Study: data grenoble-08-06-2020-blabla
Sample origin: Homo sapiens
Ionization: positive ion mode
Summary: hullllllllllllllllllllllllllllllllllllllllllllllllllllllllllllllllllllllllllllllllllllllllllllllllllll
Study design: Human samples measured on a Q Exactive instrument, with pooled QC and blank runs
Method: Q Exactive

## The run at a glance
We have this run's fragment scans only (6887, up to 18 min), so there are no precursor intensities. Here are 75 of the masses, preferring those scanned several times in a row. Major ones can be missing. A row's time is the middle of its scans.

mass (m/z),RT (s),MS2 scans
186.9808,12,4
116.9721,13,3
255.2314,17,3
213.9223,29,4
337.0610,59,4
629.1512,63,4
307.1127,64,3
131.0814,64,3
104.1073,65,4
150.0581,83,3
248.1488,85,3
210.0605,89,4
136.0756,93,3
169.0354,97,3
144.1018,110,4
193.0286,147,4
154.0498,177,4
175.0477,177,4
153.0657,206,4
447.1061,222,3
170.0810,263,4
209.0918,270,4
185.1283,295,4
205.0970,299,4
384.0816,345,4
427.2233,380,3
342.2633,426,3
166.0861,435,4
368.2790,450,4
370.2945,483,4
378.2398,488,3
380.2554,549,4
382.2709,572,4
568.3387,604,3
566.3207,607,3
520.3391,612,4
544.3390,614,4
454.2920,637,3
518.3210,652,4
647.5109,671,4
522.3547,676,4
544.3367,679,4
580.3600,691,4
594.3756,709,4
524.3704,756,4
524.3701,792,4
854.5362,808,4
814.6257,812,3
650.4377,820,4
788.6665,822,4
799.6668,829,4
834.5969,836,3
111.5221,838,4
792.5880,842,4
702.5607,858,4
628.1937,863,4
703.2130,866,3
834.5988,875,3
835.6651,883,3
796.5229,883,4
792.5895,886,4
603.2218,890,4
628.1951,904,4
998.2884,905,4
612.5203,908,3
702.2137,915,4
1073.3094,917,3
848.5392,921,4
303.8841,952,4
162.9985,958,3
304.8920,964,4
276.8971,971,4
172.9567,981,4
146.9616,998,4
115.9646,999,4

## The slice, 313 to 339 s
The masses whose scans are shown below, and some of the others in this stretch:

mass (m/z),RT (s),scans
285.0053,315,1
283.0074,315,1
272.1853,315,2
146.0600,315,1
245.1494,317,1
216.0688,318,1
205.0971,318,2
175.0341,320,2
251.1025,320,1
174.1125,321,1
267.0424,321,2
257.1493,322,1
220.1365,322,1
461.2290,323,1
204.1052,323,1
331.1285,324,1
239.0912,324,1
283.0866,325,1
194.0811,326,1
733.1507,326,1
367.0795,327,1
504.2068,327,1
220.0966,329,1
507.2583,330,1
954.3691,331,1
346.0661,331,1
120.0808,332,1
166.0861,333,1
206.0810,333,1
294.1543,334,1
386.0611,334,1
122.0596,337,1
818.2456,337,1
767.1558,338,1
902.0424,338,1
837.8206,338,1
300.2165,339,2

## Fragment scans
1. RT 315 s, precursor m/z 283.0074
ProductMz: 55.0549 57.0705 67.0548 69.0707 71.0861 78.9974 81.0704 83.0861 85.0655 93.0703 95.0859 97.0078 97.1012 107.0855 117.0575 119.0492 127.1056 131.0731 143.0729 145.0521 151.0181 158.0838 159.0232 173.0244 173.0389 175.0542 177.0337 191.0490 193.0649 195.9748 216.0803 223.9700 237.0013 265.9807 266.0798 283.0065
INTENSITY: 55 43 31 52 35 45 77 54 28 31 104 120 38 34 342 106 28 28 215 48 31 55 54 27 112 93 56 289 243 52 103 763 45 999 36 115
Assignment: Likely formula C11H11BrN2O2 ([M+H]+, ion C11H12BrN2O2+). (p = 0.92). Class: Indoles and derivatives.
Peak formulas, by exact mass:
m/z 55.0549 C4H7+
m/z 57.0705 C4H9+
m/z 69.0707 C5H9+
m/z 81.0704 C6H9+
m/z 95.0859 C7H11+ (loss of C4HBrN2O2)
m/z 117.0575 C8H7N+•
m/z 119.0492 C8H7O+ (loss of C3H5BrN2O)
m/z 143.0729 C10H9N+•
m/z 265.9807 C11H9BrNO2+ (loss of NH3)
m/z 283.0065 C11H12BrN2O2+ (precursor)
Structure candidates for C11H11BrN2O2 [M+H]+, most likely first:
5-Bromo-tryptophan, NC(Cc1c[nH]c2ccc(Br)cc12)C(=O)O 0.21
2-amino-3-(6-bromo-1H-indol-3-yl)propanoic acid, NC(Cc1c[nH]c2cc(Br)ccc12)C(=O)O 0.18
other 0.61

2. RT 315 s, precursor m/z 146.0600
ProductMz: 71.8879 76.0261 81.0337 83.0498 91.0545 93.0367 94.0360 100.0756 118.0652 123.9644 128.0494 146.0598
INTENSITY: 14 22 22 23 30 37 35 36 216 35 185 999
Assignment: The ion is C9H8NO+. May be an in-source fragment. (p = 1.00).
Peak formulas, by exact mass:
m/z 81.0337 C5H5O+ (loss of C4H3N)
m/z 91.0545 C7H7+ (loss of C2HNO)
m/z 118.0652 C8H8N+ (loss of CO)
m/z 128.0494 C9H6N+ (loss of H2O)
m/z 146.0598 C9H8NO+ (precursor)

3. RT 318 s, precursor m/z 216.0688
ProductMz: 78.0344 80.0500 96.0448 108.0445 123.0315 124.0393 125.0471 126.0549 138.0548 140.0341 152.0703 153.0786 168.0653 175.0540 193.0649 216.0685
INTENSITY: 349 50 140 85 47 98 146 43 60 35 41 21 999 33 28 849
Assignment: Tentative composition C9H14NO3S+. This ion alone may not settle the call. (p = 0.87).
Peak formulas, by exact mass:
m/z 78.0344 C5H4N+ (loss of C4H10O3S)
m/z 80.0500 C5H6N+ (loss of C4H8O3S)
m/z 96.0448 C5H6NO+ (loss of C4H8O2S)
m/z 108.0445 C6H6NO+ (loss of C3H8O2S)
m/z 124.0393 C6H6NO2+ (loss of C3H8OS)
m/z 125.0471 C6H7NO2+•
m/z 126.0549 C6H8NO2+ (loss of C3H6OS)
m/z 138.0548 C7H8NO2+ (loss of C2H6OS)
m/z 152.0703 C8H10NO2+ (loss of CH4OS)
m/z 168.0653 C8H10NO3+ (loss of CH4S)
m/z 216.0685 C9H14NO3S+ (precursor)

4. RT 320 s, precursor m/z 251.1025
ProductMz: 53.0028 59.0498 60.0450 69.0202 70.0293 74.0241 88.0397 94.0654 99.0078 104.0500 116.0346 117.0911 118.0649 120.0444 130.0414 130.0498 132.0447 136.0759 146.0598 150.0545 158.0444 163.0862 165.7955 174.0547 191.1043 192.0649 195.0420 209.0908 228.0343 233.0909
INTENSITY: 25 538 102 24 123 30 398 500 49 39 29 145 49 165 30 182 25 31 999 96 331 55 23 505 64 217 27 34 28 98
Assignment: [M+H]+ of C12H14N2O4; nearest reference CC(=O)NC(CC(=O)c1ccccc1N)C(=O)O, or a close isomer.
Peak formulas, by exact mass:
m/z 60.0450 C2H6NO+ (loss of C10H9NO3)
m/z 70.0293 C3H4NO+ (loss of C9H11NO3)
m/z 74.0241 C2H4NO2+ (loss of C10H11NO2)
m/z 88.0397 C3H6NO2+ (loss of C9H9NO2)
m/z 94.0654 C6H8N+ (loss of C6H7NO4)
m/z 99.0078 C4H3O3+ (loss of C8H12N2O)
m/z 104.0500 C7H6N+ (loss of C5H9NO4)
m/z 116.0346 C4H6NO3+ (loss of C8H9NO)
m/z 120.0444 C7H6NO+ (loss of C5H9NO3)
m/z 130.0498 C5H8NO3+ (loss of C7H7NO)
m/z 132.0447 C8H6NO+ (loss of C4H9NO3)
m/z 136.0759 C8H10NO+ (loss of C4H5NO3)
m/z 146.0598 C9H8NO+ (loss of C3H7NO3)
m/z 150.0545 C8H8NO2+ (loss of C4H7NO2)
m/z 158.0444 C6H8NO4+ (loss of C6H7N)
m/z 163.0862 C9H11N2O+ (loss of C3H4O3)
m/z 174.0547 C10H8NO2+ (loss of C2H7NO2)

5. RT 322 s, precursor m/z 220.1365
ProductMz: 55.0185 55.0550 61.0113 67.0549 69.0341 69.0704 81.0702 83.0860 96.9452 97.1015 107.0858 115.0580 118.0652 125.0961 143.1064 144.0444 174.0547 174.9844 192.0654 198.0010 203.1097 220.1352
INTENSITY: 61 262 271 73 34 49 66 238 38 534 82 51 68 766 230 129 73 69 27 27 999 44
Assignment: The ion is C10H22NO2S+. (p = 0.96). Class: Lactones.
Peak formulas, by exact mass:
m/z 55.0185 C3H3O+
m/z 55.0550 C4H7+ (loss of C6H15NO2S)
m/z 61.0113 C2H5S+ (loss of C8H17NO2)
m/z 67.0549 C5H7+
m/z 69.0704 C5H9+ (loss of C5H13NO2S)
m/z 81.0702 C6H9+
m/z 83.0860 C6H11+ (loss of C4H11NO2S)
m/z 97.1015 C7H13+ (loss of C3H9NO2S)
m/z 107.0858 C8H11+
m/z 115.0580 C6H11S+ (loss of C4H11NO2)
m/z 125.0961 C8H13O+
m/z 143.1064 C8H15O2+ (loss of C2H7NS)
m/z 203.1097 C10H19O2S+ (loss of NH3)
m/z 220.1352 C10H22NO2S+ (precursor)

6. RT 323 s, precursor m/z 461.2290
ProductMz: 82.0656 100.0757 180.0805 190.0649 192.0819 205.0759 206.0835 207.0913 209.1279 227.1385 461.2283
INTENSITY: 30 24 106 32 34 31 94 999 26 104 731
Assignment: The ion is C25H29N6O3+. (p = 0.97). Class: Benzene and substituted derivatives.
Peak formulas, by exact mass:
m/z 180.0805 C13H10N+
m/z 207.0913 C14H11N2+
m/z 227.1385 C9H17N5O2+•
m/z 461.2283 C25H29N6O3+ (precursor)

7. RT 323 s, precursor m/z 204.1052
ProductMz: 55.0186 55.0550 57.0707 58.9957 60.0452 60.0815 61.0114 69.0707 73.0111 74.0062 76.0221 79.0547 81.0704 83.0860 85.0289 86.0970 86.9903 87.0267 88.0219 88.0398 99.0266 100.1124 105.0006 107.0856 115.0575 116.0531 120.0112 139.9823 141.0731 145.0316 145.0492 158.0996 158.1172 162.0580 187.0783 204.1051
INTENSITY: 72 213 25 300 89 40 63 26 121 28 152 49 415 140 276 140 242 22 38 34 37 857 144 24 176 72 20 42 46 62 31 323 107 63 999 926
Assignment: Likely formula C9H17NO2S ([M+H]+, ion C9H18NO2S+). (p = 0.98). Class: Carboxylic acids and derivatives.
Peak formulas, by exact mass:
m/z 55.0186 C3H3O+ (loss of C6H15NOS)
m/z 55.0550 C4H7+ (loss of C5H11NO2S)
m/z 58.9957 C2H3S+ (loss of C7H15NO2)
m/z 60.0452 C2H6NO+ (loss of C7H12OS)
m/z 60.0815 C3H10N+ (loss of C6H8O2S)
m/z 61.0114 C2H5S+ (loss of C7H13NO2)
m/z 73.0111 C3H5S+ (loss of C6H13NO2)
m/z 76.0221 C2H6NS+ (loss of C7H12O2)
m/z 79.0547 C6H7+
m/z 81.0704 C6H9+ (loss of C3H9NO2S)
m/z 83.0860 C6H11+ (loss of C3H7NO2S)
m/z 85.0289 C4H5O2+ (loss of C5H13NS)
m/z 86.0970 C5H12N+ (loss of C4H6O2S)
m/z 86.9903 C3H3OS+ (loss of C6H15NO)
m/z 100.1124 C6H14N+ (loss of C3H4O2S)
m/z 105.0006 C3H5O2S+ (loss of C6H13N)
m/z 115.0575 C6H11S+ (loss of C3H7NO2)
m/z 116.0531 C5H10NS+ (loss of C4H8O2)
m/z 141.0731 C8H13S+ (loss of CH5NO2)
m/z 145.0316 C6H9O2S+ (loss of C3H9N)
m/z 158.0996 C8H16NS+ (loss of CH2O2)
m/z 158.1172 C8H16NO2+ (loss of CH2S)
m/z 162.0580 C6H12NO2S+ (loss of C3H6)
m/z 187.0783 C9H15O2S+ (loss of NH3)
m/z 204.1051 C9H18NO2S+ (precursor)
Structure candidates for C9H17NO2S [M+H]+, most likely first:
2-pentyl-1,3-thiazolidine-4-carboxylic acid, CCCCCC1NC(C(=O)O)CS1 0.27
2-pentan-2-yl-1,3-thiazolidine-4-carboxylic acid, CCCC(C)C1NC(C(=O)O)CS1 0.12
CC(C)CCC1NC(C(=O)O)CS1 (in silico) 0.04
CCC(C)CC1NC(C(=O)O)CS1 (in silico) 0.03
other 0.54

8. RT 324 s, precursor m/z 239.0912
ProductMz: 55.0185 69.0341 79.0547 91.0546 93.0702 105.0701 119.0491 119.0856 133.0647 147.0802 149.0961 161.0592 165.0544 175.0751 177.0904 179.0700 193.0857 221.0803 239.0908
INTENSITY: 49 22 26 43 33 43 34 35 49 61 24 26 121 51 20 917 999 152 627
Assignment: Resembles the [M+H]+ spectrum of 7,8-dihydroxy-3,5,7-trimethyl-8H-isochromen-6-one (CC1=CC2=C(C)C(=O)C(C)(O)C(O)C2=CO1, m/z 223.0965); the precursor differs by +O. Formula C12H14O5, [M+H]+. The link is tentative.
Peak formulas, by exact mass:
m/z 55.0185 C3H3O+ (loss of C9H12O4)
m/z 79.0547 C6H7+ (loss of C6H8O5)
m/z 91.0546 C7H7+ (loss of C5H8O5)
m/z 93.0702 C7H9+ (loss of C5H6O5)
m/z 105.0701 C8H9+ (loss of C4H6O5)
m/z 119.0491 C8H7O+ (loss of C4H8O4)
m/z 119.0856 C9H11+ (loss of C3H4O5)
m/z 133.0647 C9H9O+ (loss of C3H6O4)
m/z 147.0802 C10H11O+ (loss of C2H4O4)
m/z 149.0961 C10H13O+ (loss of C2H2O4)
m/z 161.0592 C10H9O2+ (loss of C2H6O3)
m/z 175.0751 C11H11O2+ (loss of CH2O2 + H2O)
m/z 179.0700 C10H11O3+ (loss of C2H4O2)
m/z 193.0857 C11H13O3+ (loss of CH2O2)
m/z 221.0803 C12H13O4+ (loss of H2O)
m/z 239.0908 C12H15O5+ (precursor)

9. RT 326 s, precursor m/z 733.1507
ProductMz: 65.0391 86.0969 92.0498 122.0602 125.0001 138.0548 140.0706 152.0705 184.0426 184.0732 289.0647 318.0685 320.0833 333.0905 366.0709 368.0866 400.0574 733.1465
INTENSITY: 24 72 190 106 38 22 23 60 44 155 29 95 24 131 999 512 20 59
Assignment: Tentative composition C32H29F4N6O6S2+. (p = 0.78).
Peak formulas, by exact mass:
m/z 86.0969 C5H12N+
m/z 122.0602 C7H8NO+
m/z 152.0705 C8H10NO2+
m/z 733.1465 C32H29F4N6O6S2+ (precursor)

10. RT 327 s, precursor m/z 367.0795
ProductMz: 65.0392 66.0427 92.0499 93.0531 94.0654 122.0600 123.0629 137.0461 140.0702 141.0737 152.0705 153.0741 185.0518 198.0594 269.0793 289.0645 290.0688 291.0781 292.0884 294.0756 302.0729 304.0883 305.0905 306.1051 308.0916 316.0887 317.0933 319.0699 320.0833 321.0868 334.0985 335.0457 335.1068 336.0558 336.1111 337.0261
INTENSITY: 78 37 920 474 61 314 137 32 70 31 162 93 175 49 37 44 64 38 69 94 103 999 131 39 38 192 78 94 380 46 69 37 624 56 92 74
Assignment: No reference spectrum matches. No confident formula.

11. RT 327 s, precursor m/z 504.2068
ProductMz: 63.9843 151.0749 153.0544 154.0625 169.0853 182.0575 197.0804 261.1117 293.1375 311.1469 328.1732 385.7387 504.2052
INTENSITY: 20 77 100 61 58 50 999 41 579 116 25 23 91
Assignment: Likely formula C22H30O12 ([M+NH4]+, ion C22H34NO12+). (p = 0.95).
Peak formulas, by exact mass:
m/z 151.0749 C9H11O2+
m/z 153.0544 C8H9O3+
m/z 197.0804 C10H13O4+
m/z 504.2052 C22H34NO12+ (precursor)

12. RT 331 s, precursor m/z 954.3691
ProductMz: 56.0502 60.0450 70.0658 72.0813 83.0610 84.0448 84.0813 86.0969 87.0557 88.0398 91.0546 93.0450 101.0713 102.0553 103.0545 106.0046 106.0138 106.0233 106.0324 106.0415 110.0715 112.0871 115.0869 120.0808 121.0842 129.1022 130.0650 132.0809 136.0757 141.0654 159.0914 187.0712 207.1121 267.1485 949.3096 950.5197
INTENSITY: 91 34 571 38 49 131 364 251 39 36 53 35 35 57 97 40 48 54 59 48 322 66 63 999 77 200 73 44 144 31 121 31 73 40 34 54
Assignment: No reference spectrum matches. No confident formula.

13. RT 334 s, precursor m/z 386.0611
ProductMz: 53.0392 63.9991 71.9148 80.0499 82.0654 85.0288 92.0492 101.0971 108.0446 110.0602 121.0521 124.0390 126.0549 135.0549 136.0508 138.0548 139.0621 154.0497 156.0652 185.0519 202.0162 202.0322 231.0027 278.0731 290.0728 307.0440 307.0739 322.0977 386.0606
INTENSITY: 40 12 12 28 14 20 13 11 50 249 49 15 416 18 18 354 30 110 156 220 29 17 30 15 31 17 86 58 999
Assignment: Likely formula C15H13F2N3O5S ([M+H]+, ion C15H14F2N3O5S+). (p = 0.95). Class: Benzimidazoles.
Peak formulas, by exact mass:
m/z 53.0392 C4H5+
m/z 85.0288 C4H5O2+
m/z 108.0446 C6H6NO+
m/z 110.0602 C6H8NO+
m/z 121.0521 C7H7NO+•
m/z 126.0549 C6H8NO2+
m/z 135.0549 C7H7N2O+
m/z 136.0508 C6H6N3O+
m/z 138.0548 C7H8NO2+
m/z 307.0739 C14H12FN2O5+ (loss of CH2FNS)
m/z 386.0606 C15H14F2N3O5S+ (precursor)
Structure candidates for C15H13F2N3O5S [M+H]+, most likely first:
COc1c(CS(=O)(=O)c2nc3ccc(OC(F)F)cc3[nH]2)[nH]ccc1=O (in silico) 0.18
other 0.82

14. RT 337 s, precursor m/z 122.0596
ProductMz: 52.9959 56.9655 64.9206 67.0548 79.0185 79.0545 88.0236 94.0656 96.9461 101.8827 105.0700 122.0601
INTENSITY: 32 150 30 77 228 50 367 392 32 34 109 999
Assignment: Likely formula C7H7NO ([M+H]+, ion C7H8NO+). (p = 0.95).
Peak formulas, by exact mass:
m/z 67.0548 C5H7+ (loss of C2HNO)
m/z 79.0185 C5H3O+ (loss of C2H5N)
m/z 79.0545 C6H7+ (loss of HNCO)
m/z 94.0656 C6H8N+ (loss of CO)
m/z 122.0601 C7H8NO+ (precursor)

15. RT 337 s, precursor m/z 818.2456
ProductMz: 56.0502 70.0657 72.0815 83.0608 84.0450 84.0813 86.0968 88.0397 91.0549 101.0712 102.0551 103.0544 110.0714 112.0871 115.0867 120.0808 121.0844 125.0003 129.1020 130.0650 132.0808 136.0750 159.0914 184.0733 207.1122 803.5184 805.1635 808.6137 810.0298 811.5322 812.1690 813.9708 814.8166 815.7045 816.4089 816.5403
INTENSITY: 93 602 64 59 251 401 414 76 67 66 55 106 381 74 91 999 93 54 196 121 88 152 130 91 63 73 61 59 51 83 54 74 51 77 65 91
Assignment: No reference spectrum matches. No confident formula.

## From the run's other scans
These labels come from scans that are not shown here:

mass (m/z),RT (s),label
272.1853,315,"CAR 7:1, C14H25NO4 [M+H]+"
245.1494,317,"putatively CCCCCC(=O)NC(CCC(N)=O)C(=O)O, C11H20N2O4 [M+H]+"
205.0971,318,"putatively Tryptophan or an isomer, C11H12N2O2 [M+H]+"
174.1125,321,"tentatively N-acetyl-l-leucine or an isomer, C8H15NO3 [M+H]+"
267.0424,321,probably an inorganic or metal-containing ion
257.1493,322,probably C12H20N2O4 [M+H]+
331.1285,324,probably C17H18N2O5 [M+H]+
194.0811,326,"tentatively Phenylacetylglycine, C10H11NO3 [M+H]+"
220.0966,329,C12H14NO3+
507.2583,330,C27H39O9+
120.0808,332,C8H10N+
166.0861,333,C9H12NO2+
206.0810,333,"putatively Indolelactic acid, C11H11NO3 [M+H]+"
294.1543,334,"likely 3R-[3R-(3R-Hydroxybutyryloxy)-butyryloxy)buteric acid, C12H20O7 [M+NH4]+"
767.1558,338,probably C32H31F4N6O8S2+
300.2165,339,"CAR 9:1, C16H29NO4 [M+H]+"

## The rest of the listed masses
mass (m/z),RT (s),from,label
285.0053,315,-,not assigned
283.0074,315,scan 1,probably C11H11BrN2O2 [M+H]+
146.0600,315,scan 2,C9H8NO+
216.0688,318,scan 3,tentatively C9H14NO3S+
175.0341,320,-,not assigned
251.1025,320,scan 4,"tentatively CC(=O)NC(CC(=O)c1ccccc1N)C(=O)O or an isomer, C12H14N2O4 [M+H]+"
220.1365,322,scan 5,C10H22NO2S+
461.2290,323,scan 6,C25H29N6O3+
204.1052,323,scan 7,probably C9H17NO2S [M+H]+
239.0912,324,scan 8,probably C12H14O5 [M+H]+
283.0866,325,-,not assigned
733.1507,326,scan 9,tentatively C32H29F4N6O6S2+
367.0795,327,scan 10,not assigned
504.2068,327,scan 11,probably C22H30O12 [M+NH4]+
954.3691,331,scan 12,not assigned
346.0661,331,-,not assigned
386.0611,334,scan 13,probably C15H13F2N3O5S [M+H]+
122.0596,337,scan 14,probably C7H7NO [M+H]+
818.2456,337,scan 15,not assigned
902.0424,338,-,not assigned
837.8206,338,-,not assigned